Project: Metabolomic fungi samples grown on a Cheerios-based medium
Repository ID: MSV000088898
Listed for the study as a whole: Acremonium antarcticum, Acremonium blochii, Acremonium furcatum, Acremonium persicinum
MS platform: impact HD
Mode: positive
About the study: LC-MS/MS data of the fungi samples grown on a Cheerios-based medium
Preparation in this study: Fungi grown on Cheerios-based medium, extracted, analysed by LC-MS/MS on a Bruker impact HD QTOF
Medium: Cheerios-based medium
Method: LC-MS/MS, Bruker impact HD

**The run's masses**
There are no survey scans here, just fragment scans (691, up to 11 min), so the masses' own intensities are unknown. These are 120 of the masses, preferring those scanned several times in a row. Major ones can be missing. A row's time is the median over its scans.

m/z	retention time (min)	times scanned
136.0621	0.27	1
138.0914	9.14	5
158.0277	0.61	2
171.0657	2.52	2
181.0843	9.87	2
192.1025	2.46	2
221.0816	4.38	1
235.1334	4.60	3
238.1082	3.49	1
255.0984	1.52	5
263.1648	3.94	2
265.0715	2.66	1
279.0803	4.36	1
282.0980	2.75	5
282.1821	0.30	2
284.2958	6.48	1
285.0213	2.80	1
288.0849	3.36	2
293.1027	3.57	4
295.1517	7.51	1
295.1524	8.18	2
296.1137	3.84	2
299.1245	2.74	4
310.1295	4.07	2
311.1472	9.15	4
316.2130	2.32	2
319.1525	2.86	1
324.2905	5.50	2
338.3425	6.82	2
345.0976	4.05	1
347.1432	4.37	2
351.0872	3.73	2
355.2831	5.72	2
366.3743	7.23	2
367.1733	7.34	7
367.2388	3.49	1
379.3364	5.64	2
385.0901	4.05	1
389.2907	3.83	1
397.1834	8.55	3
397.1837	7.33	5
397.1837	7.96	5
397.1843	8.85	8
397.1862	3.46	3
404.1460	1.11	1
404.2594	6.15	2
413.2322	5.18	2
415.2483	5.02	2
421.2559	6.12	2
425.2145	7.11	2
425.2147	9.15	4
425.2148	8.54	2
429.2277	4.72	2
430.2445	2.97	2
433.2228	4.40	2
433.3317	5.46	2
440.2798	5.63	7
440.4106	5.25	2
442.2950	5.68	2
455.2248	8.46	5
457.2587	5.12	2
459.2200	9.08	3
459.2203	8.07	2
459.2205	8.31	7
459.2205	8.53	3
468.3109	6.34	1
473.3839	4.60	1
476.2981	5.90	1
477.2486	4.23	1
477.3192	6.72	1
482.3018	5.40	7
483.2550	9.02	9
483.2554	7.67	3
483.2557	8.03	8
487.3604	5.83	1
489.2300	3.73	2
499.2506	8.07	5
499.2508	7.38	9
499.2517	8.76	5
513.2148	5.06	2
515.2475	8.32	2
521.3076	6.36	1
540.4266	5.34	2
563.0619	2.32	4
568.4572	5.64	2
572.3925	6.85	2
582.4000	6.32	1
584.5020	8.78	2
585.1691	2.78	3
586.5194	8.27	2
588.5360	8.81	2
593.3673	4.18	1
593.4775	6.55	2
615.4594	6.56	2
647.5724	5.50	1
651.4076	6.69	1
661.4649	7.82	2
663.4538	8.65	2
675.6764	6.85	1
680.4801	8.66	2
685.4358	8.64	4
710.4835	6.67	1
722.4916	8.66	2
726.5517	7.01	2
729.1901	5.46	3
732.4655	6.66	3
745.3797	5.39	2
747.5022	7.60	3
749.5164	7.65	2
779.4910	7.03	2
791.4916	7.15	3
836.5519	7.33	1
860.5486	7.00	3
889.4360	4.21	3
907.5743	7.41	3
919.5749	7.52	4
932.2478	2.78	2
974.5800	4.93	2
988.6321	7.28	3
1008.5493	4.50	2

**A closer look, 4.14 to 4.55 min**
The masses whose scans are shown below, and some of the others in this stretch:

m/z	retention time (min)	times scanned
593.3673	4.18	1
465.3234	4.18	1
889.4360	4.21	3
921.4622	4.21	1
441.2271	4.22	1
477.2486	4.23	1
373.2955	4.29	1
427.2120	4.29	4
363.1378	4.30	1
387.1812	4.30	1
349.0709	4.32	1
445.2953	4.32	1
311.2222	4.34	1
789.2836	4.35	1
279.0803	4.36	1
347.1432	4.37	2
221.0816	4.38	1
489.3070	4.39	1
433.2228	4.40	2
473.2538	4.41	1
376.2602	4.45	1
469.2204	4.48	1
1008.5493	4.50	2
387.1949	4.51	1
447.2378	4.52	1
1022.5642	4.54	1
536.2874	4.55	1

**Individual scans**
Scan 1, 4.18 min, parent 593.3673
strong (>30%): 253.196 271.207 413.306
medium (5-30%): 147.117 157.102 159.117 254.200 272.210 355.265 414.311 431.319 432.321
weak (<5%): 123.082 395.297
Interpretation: [M+H]+ of C33H52O9; a weak lead is CC1C2C(CC3C4CC=C5CC(O)CCC5(C)C4CCC32C)OC12CCC(C)(COC1OC(CO)C(O)C(O)C1O)O2 or something close to it. Estimated probability 0.50. Likely class: Steroids and steroid derivatives.
Fragment ions:
  147.117: C11H15+
  157.102: C12H13+
  159.117: C12H15+
  253.196: C19H25+
  271.207: C19H27O+
  355.265: C24H35O2+
  395.297: C27H39O2+
  413.306: C27H41O3+
  431.319: C27H43O4+

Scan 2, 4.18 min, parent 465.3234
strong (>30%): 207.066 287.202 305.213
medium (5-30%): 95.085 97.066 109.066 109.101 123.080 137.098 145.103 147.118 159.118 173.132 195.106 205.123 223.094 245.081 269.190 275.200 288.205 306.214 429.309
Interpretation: Ion formula probably C27H45O6+. This scan alone may not settle the call. Estimated probability 0.72.
Fragment ions:
  95.085: C7H11+
  97.066: C6H9O+
  109.066: C7H9O+
  109.101: C8H13+
  137.098: C9H13O+
  147.118: C11H15+
  159.118: C12H15+
  173.132: C13H17+
  205.123: C13H17O2+
  207.066: C11H11O4+
  245.081: C14H13O4+
  275.200: C18H27O2+
  287.202: C19H27O2+
  305.213: C19H29O3+

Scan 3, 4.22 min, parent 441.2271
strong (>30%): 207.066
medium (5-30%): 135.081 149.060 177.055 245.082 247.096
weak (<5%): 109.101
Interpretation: Tentative formulas, best first: C26H33O6+, score 0.47.

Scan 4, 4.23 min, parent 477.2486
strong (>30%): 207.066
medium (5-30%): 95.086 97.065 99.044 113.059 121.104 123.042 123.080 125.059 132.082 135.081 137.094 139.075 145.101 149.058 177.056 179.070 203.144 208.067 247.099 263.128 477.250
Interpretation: C26H37O8+; most likely C26H36O8 as [M+H]+. No structure assigned. This scan alone may not settle the call. Estimated probability 0.83.
Fragment ions:
  95.086: C7H11+
  97.065: C6H9O+
  99.044: C5H7O2+
  113.059: C6H9O2+
  125.059: C7H9O2+
  135.081: C9H11O+
  139.075: C8H11O2+
  145.101: C11H13+
  177.056: C10H9O3+
  179.070: C10H11O3+
  203.144: C14H19O+
  207.066: C11H11O4+
  263.128: C15H19O4+
  477.250: precursor

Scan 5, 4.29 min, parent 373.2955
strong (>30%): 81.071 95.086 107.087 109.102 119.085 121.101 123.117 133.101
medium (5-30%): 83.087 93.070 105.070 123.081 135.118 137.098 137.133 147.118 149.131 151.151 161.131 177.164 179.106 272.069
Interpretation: C21H41O5+; most likely C21H40O5 as [M+H]+. No structure assigned. Estimated probability 0.95.
Fragment ions:
  81.071: C6H9+
  83.087: C6H11+
  93.070: C7H9+
  95.086: C7H11+
  105.070: C8H9+
  107.087: C8H11+
  109.102: C8H13+
  119.085: C9H11+
  121.101: C9H13+
  123.117: C9H15+
  133.101: C10H13+
  135.118: C10H15+
  137.133: C10H17+
  147.118: C11H15+
  177.164: C13H21+
  179.106: C11H15O2+

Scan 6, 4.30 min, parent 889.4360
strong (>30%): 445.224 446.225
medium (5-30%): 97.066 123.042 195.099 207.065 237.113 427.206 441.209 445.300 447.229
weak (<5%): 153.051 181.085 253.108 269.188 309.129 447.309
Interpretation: Ion formula probably C52H57N8O6+. Estimated probability 0.58.
Fragment ions:
  97.066: C6H9O+
  181.085: C6H9N6O+

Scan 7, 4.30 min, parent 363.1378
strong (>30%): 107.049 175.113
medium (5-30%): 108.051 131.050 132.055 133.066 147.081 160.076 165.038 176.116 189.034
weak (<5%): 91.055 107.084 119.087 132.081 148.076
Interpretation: Ion formula probably C18H23N2O4S+. Estimated probability 0.57.
Fragment ions:
  91.055: C7H7+
  107.049: C7H7O+
  119.087: C9H11+
  131.050: C9H7O+
  132.081: C9H10N+
  133.066: C9H9O+
  147.081: C10H11O+
  148.076: C9H10NO+
  160.076: C10H10NO+
  165.038: C9H9OS+
  175.113: C12H15O+

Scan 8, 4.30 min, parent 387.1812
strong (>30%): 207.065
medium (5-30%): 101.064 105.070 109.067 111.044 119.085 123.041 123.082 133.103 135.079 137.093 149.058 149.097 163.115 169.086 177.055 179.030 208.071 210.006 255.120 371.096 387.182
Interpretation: Ion formula probably C22H27O6+. Estimated probability 0.81.
Fragment ions:
  105.070: C8H9+
  111.044: C6H7O2+
  119.085: C9H11+
  133.103: C10H13+
  149.097: C10H13O+
  169.086: C9H13O3+
  177.055: C10H9O3+
  207.065: C11H11O4+
  387.182: precursor

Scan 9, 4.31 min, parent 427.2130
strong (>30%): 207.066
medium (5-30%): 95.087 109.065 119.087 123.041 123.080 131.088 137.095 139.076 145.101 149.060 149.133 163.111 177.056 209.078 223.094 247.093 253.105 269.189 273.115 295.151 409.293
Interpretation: Ion formula probably C25H31O6+. Estimated probability 0.57.
Fragment ions:
  95.087: C7H11+
  109.065: C7H9O+
  119.087: C9H11+
  139.076: C8H11O2+
  145.101: C11H13+
  149.060: C9H9O2+
  149.133: C11H17+
  177.056: C10H9O3+
  207.066: C11H11O4+
  269.189: C19H25O+
  273.115: C16H17O4+
  295.151: C23H19+

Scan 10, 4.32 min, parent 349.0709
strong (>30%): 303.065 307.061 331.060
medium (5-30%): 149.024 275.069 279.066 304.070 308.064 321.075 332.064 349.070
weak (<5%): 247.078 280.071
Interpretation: C20H13O6+; most likely C20H12O6 as [M+H]+. No structure assigned. Estimated probability 0.75.
Ranked candidates for C20H12O6 [M+H]+:
  0.05 Sphaerolone, O=C1C=C2OC3(O)CC(=O)c4c(O)cccc4C3=C2c2cccc(O)c21
  0.03 8-acetyl-1,6,11-trihydroxytetracene-5,12-dione, CC(=O)c1ccc2c(O)c3c(c(O)c2c1)C(=O)c1cccc(O)c1C3=O
  0.03 O=C1C2=C3C(=O)c4c(O)cccc4C3(O)CC2C(=O)c2c(O)cccc21
  0.89 none of these
Fragment ions:
  149.024: C8H5O3+
  247.078: C17H11O2+
  275.069: C18H11O3+ (loss of C2H2O3)
  279.066: C17H11O4+ (loss of C3H2O2)
  303.065: C19H11O4+ (loss of CH2O2)
  307.061: C18H11O5+ (loss of C2H2O)
  321.075: C19H13O5+ (loss of CO)
  331.060: C20H11O5+ (loss of H2O)
  349.070: precursor

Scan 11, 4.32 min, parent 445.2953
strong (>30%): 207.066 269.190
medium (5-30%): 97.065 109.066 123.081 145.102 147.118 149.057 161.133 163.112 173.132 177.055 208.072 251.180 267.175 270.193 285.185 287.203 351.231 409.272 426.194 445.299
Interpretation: Ion formula probably C27H41O5+. Estimated probability 0.62.
Fragment ions:
  97.065: C6H9O+
  109.066: C7H9O+
  145.102: C11H13+
  147.118: C11H15+
  161.133: C12H17+
  163.112: C11H15O+
  173.132: C13H17+
  177.055: C10H9O3+
  207.066: C11H11O4+
  251.180: C19H23+
  267.175: C19H23O+
  269.190: C19H25O+
  285.185: C19H25O2+
  287.203: C19H27O2+
  351.231: C24H31O2+
  409.272: C27H37O3+ (loss of 2 H2O)
  445.299: precursor

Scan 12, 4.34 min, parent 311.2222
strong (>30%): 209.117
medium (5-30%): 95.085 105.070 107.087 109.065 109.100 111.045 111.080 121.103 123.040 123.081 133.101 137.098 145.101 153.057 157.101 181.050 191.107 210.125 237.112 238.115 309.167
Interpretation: Ion formula probably C18H31O4+. Estimated probability 0.83.
Fragment ions:
  95.085: C7H11+
  105.070: C8H9+
  109.065: C7H9O+
  111.045: C6H7O2+
  111.080: C7H11O+
  121.103: C9H13+
  133.101: C10H13+
  137.098: C9H13O+
  145.101: C11H13+
  157.101: C12H13+
  209.117: C12H17O3+

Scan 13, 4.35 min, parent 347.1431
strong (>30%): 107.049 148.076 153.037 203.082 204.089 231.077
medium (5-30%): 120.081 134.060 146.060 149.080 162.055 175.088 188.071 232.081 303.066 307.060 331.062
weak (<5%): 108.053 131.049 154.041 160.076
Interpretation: Level 3: related to the [M+H]+ ion of Fusaperazine E, CSC1C(=O)N(C)C(=Cc2ccc(OCC=C(C)C)cc2)C(=O)N1C, with -CH2 (-14.0157 Da). That gives C18H22N2O3S ([M+H]+). The formula is firmer than the structure.
Fragment ions:
  107.049: C7H7O+
  134.060: C8H8NO+
  146.060: C9H8NO+
  148.076: C9H10NO+
  153.037: C8H9OS+
  160.076: C10H10NO+
  162.055: C9H8NO2+
  175.088: C10H11N2O+
  188.071: C11H10NO2+
  203.082: C11H11N2O2+
  231.077: C12H11N2O3+

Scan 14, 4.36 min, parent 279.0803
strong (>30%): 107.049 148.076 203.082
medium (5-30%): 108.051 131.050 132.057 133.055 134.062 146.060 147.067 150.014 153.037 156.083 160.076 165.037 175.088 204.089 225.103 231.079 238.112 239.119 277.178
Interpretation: Ion formula probably C13H15N2O3S+. Estimated probability 0.58.
Ranked candidates for C13H14N2O3S [M+H]+:
  0.38 O=C(O)C1CSC(Cc2c[nH]c3ccc(O)cc23)N1
  0.06 COc1ccccc1C=C1NC(=O)N(CCS)C1=O
  0.56 none of these
Fragment ions:
  107.049: C7H7O+
  131.050: C9H7O+
  146.060: C9H8NO+
  148.076: C9H10NO+
  153.037: C8H9OS+
  160.076: C10H10NO+
  165.037: C9H9OS+
  175.088: C10H11N2O+
  203.082: C11H11N2O2+ (loss of C2H4OS)

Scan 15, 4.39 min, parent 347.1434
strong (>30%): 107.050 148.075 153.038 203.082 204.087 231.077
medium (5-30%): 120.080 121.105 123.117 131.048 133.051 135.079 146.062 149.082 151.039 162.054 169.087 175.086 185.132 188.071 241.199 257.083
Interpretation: C18H23N2O3S+; most likely C18H22N2O3S as [M+H]+. No structure assigned. Estimated probability 0.93. Likely class: Carboxylic acids and derivatives.
Ranked candidates for C18H22N2O3S [M+H]+:
  0.09 CSC1NC(=O)C(=Cc2ccc(OCC=C(C)C)cc2)N(C)C1=O (in silico)
  0.03 CSC1C(=O)NC(=Cc2ccc(OCC=C(C)C)cc2)C(=O)N1C (in silico)
  0.88 none of these
Fragment ions:
  107.050: C7H7O+
  120.080: C8H10N+
  123.117: C9H15+
  148.075: C9H10NO+
  151.039: C8H7O3+
  153.038: C8H9OS+
  169.087: C9H13O3+
  185.132: C14H17+
  188.071: C11H10NO2+
  203.082: C11H11N2O2+
  231.077: C12H11N2O3+

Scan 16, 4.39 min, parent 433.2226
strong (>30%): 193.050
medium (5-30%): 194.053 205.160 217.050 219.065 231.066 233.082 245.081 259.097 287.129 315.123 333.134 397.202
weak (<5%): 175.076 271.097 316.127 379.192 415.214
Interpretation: C24H33O7+; most likely C24H32O7 as [M+H]+. No structure assigned. Estimated probability 0.96.
Fragment ions:
  175.076: C11H11O2+
  193.050: C10H9O4+
  205.160: C14H21O+
  217.050: C12H9O4+
  219.065: C12H11O4+
  231.066: C13H11O4+
  233.082: C13H13O4+
  245.081: C14H13O4+
  259.097: C15H15O4+
  271.097: C16H15O4+
  287.129: C17H19O4+
  315.123: C18H19O5+
  333.134: C18H21O6+
  379.192: C24H27O4+ (loss of 3 H2O)
  397.202: C24H29O5+ (loss of 2 H2O)
  415.214: C24H31O6+ (loss of H2O)

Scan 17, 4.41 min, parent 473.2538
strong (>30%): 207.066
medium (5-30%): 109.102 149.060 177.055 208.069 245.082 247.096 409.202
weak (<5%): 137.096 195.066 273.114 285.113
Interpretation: Ion formula probably C27H37O7+. Estimated probability 0.81.
Fragment ions:
  109.102: C8H13+
  137.096: C9H13O+
  149.060: C9H9O2+
  177.055: C10H9O3+
  195.066: C10H11O4+
  207.066: C11H11O4+
  245.082: C14H13O4+
  247.096: C14H15O4+
  273.114: C16H17O4+
  285.113: C17H17O4+
  409.202: C25H29O5+

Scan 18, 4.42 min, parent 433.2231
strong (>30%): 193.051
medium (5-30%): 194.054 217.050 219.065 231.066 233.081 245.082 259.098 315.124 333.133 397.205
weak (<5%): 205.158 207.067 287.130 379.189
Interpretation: C24H33O7+; most likely C24H32O7 as [M+H]+. No structure assigned. Estimated probability 0.96.
Fragment ions:
  193.051: C10H9O4+
  205.158: C14H21O+
  207.067: C11H11O4+
  217.050: C12H9O4+
  219.065: C12H11O4+
  231.066: C13H11O4+
  233.081: C13H13O4+
  245.082: C14H13O4+
  259.098: C15H15O4+
  287.130: C17H19O4+
  315.124: C18H19O5+
  333.133: C18H21O6+
  379.189: C24H27O4+ (loss of 3 H2O)
  397.205: C24H29O5+ (loss of 2 H2O)

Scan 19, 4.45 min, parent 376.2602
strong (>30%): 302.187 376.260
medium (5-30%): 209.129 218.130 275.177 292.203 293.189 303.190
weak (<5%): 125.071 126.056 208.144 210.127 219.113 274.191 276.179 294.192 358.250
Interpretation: Likely CC(C)(C)C(=O)Nc1cc(NC(=O)C(C)(C)C)cc(NC(=O)C(C)(C)C)c1 (C21H33N3O3, [M+H]+). Estimated probability 0.71. Likely class: Benzene and substituted derivatives.
Ranked candidates for C21H33N3O3 [M+H]+:
  0.71 CC(C)(C)C(=O)Nc1cc(NC(=O)C(C)(C)C)cc(NC(=O)C(C)(C)C)c1
  0.29 none of these
Fragment ions:
  125.071: C6H9N2O+
  126.056: C6H8NO2+
  208.144: C11H18N3O+
  209.129: C11H17N2O2+
  218.130: C12H16N3O+
  219.113: C12H15N2O2+
  274.191: C16H24N3O+
  275.177: C16H23N2O2+
  292.203: C16H26N3O2+ (loss of C5H8O)
  302.187: C17H24N3O2+ (loss of C4H10O)
  358.250: C21H32N3O2+ (loss of H2O)
  376.260: precursor

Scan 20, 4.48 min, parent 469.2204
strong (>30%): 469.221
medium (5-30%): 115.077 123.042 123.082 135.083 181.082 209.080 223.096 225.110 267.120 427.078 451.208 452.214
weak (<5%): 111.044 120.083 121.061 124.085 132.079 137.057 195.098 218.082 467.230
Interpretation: Ion formula probably C25H34NaO7+. Estimated probability 0.83.
Fragment ions:
  111.044: C6H7O2+
  195.098: C9H16NaO3+
  225.110: C10H18NaO4+
  267.120: C12H20NaO5+
  451.208: C25H32NaO6+ (loss of H2O)
  469.221: precursor

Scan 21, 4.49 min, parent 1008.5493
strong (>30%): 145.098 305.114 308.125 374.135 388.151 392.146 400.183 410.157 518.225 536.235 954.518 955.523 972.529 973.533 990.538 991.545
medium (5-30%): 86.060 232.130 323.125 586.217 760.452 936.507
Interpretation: [M+H]+ of C48H77N7O16; a weak lead is Mulundocandin, CCC(C)CCCCCCCCCCC(=O)NC1CC(O)C(O)NC(=O)C2C(O)C(C)CN2C(=O)C(CO)NC(=O)C(C(O)C(O)c2ccc(O)cc2)NC(=O)C2CC(O)CN2C(=O)C(C(C)O)NC1=O or something close to it. Estimated probability 0.52. Likely class: Carboxylic acids and derivatives.
Ranked candidates for C48H77N7O16 [M+H]+:
  0.41 Mulundocandin, CCC(C)CCCCCCCCCCC(=O)NC1CC(O)C(O)NC(=O)C2C(O)C(C)CN2C(=O)C(CO)NC(=O)C(C(O)C(O)c2ccc(O)cc2)NC(=O)C2CC(O)CN2C(=O)C(C(C)O)NC1=O
  0.05 CCCCCCCCCC(C(=O)NC1CC(O)C(O)NC(=O)C2C(O)C(C)CN2C(=O)C(CO)NC(=O)C(C(O)C(O)c2ccc(O)cc2)NC(=O)C2CC(O)CN2C(=O)C(C(C)O)NC1=O)C(C)CC
  0.54 none of these
Fragment ions:
  86.060: C4H8NO+
  145.098: C6H13N2O2+
  954.518: C48H72N7O13+ (loss of 3 H2O)
  955.523: C45H75N6O16+ (loss of C3H3N)
  972.529: C48H74N7O14+ (loss of 2 H2O)
  990.538: C48H76N7O15+ (loss of H2O)

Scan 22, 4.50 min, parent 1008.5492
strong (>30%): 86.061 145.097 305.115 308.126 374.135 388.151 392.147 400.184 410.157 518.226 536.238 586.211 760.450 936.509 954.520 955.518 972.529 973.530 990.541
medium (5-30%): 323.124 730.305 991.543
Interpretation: [M+H]+ of C48H77N7O16; a weak lead is Mulundocandin, CCC(C)CCCCCCCCCCC(=O)NC1CC(O)C(O)NC(=O)C2C(O)C(C)CN2C(=O)C(CO)NC(=O)C(C(O)C(O)c2ccc(O)cc2)NC(=O)C2CC(O)CN2C(=O)C(C(C)O)NC1=O or something close to it. Estimated probability 0.52. Likely class: Carboxylic acids and derivatives.
Ranked candidates for C48H77N7O16 [M+H]+:
  0.41 Mulundocandin, CCC(C)CCCCCCCCCCC(=O)NC1CC(O)C(O)NC(=O)C2C(O)C(C)CN2C(=O)C(CO)NC(=O)C(C(O)C(O)c2ccc(O)cc2)NC(=O)C2CC(O)CN2C(=O)C(C(C)O)NC1=O
  0.05 CCCCCCCCCC(C(=O)NC1CC(O)C(O)NC(=O)C2C(O)C(C)CN2C(=O)C(CO)NC(=O)C(C(O)C(O)c2ccc(O)cc2)NC(=O)C2CC(O)CN2C(=O)C(C(C)O)NC1=O)C(C)CC
  0.54 none of these
Fragment ions:
  86.061: C4H8NO+
  145.097: C6H13N2O2+
  954.520: C48H72N7O13+ (loss of 3 H2O)
  955.518: C45H75N6O16+ (loss of C3H3N)
  972.529: C48H74N7O14+ (loss of 2 H2O)
  990.541: C48H76N7O15+ (loss of H2O)

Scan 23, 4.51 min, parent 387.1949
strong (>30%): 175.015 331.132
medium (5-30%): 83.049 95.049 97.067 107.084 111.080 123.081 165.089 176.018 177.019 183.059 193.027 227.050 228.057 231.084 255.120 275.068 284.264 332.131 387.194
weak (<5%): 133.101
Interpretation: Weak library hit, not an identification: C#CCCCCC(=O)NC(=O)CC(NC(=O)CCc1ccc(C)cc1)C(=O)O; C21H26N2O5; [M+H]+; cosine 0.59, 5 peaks. Tentative formulas, best first: C18H31N2O5S+, score 0.15. Mass differences fit C4H8 to 331.132.

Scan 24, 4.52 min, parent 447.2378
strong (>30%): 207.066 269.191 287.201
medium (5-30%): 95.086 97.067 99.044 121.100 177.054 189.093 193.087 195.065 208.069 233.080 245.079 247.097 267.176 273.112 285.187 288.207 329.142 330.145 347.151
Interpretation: Ion formula probably C25H35O7+. Estimated probability 0.89.
Fragment ions:
  95.086: C7H11+
  99.044: C5H7O2+
  121.100: C9H13+
  177.054: C10H9O3+
  189.093: C12H13O2+
  193.087: C11H13O3+
  195.065: C10H11O4+
  207.066: C11H11O4+
  233.080: C13H13O4+
  247.097: C14H15O4+
  267.176: C19H23O+
  269.191: C19H25O+
  273.112: C16H17O4+
  285.187: C19H25O2+
  287.201: C19H27O2+
  329.142: C19H21O5+
  347.151: C19H23O6+

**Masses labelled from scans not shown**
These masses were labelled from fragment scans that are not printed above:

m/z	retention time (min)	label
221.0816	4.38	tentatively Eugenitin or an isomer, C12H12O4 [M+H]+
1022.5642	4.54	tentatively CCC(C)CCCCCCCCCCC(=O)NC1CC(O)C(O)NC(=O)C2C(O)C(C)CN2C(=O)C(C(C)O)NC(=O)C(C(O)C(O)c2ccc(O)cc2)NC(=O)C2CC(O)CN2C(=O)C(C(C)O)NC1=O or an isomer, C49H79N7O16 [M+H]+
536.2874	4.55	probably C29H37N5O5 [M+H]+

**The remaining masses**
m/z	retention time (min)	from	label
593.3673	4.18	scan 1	tentatively CC1C2C(CC3C4CC=C5CC(O)CCC5(C)C4CCC32C)OC12CCC(C)(COC1OC(CO)C(O)C(O)C1O)O2 or an isomer, C33H52O9 [M+H]+
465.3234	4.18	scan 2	tentatively C27H45O6+
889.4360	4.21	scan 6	tentatively C52H57N8O6+
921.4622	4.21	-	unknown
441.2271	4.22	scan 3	unknown
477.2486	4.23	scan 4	probably C26H36O8 [M+H]+
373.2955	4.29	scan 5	probably C21H40O5 [M+H]+
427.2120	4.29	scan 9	tentatively C25H31O6+
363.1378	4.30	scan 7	tentatively C18H23N2O4S+
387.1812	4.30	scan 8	tentatively C22H27O6+
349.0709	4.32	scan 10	probably C20H12O6 [M+H]+
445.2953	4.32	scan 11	tentatively C27H41O5+
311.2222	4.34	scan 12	tentatively C18H31O4+
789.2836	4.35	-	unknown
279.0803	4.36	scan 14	tentatively C13H15N2O3S+
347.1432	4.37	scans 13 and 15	probably C18H22N2O3S [M+H]+
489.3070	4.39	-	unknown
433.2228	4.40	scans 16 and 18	probably C24H32O7 [M+H]+
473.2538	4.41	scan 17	tentatively C27H37O7+
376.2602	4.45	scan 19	likely CC(C)(C)C(=O)Nc1cc(NC(=O)C(C)(C)C)cc(NC(=O)C(C)(C)C)c1, C21H33N3O3 [M+H]+, usually a lab contaminant
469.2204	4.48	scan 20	tentatively C25H34NaO7+
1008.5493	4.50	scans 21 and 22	tentatively Mulundocandin or an isomer, C48H77N7O16 [M+H]+
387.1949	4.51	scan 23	unknown
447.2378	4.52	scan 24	tentatively C25H35O7+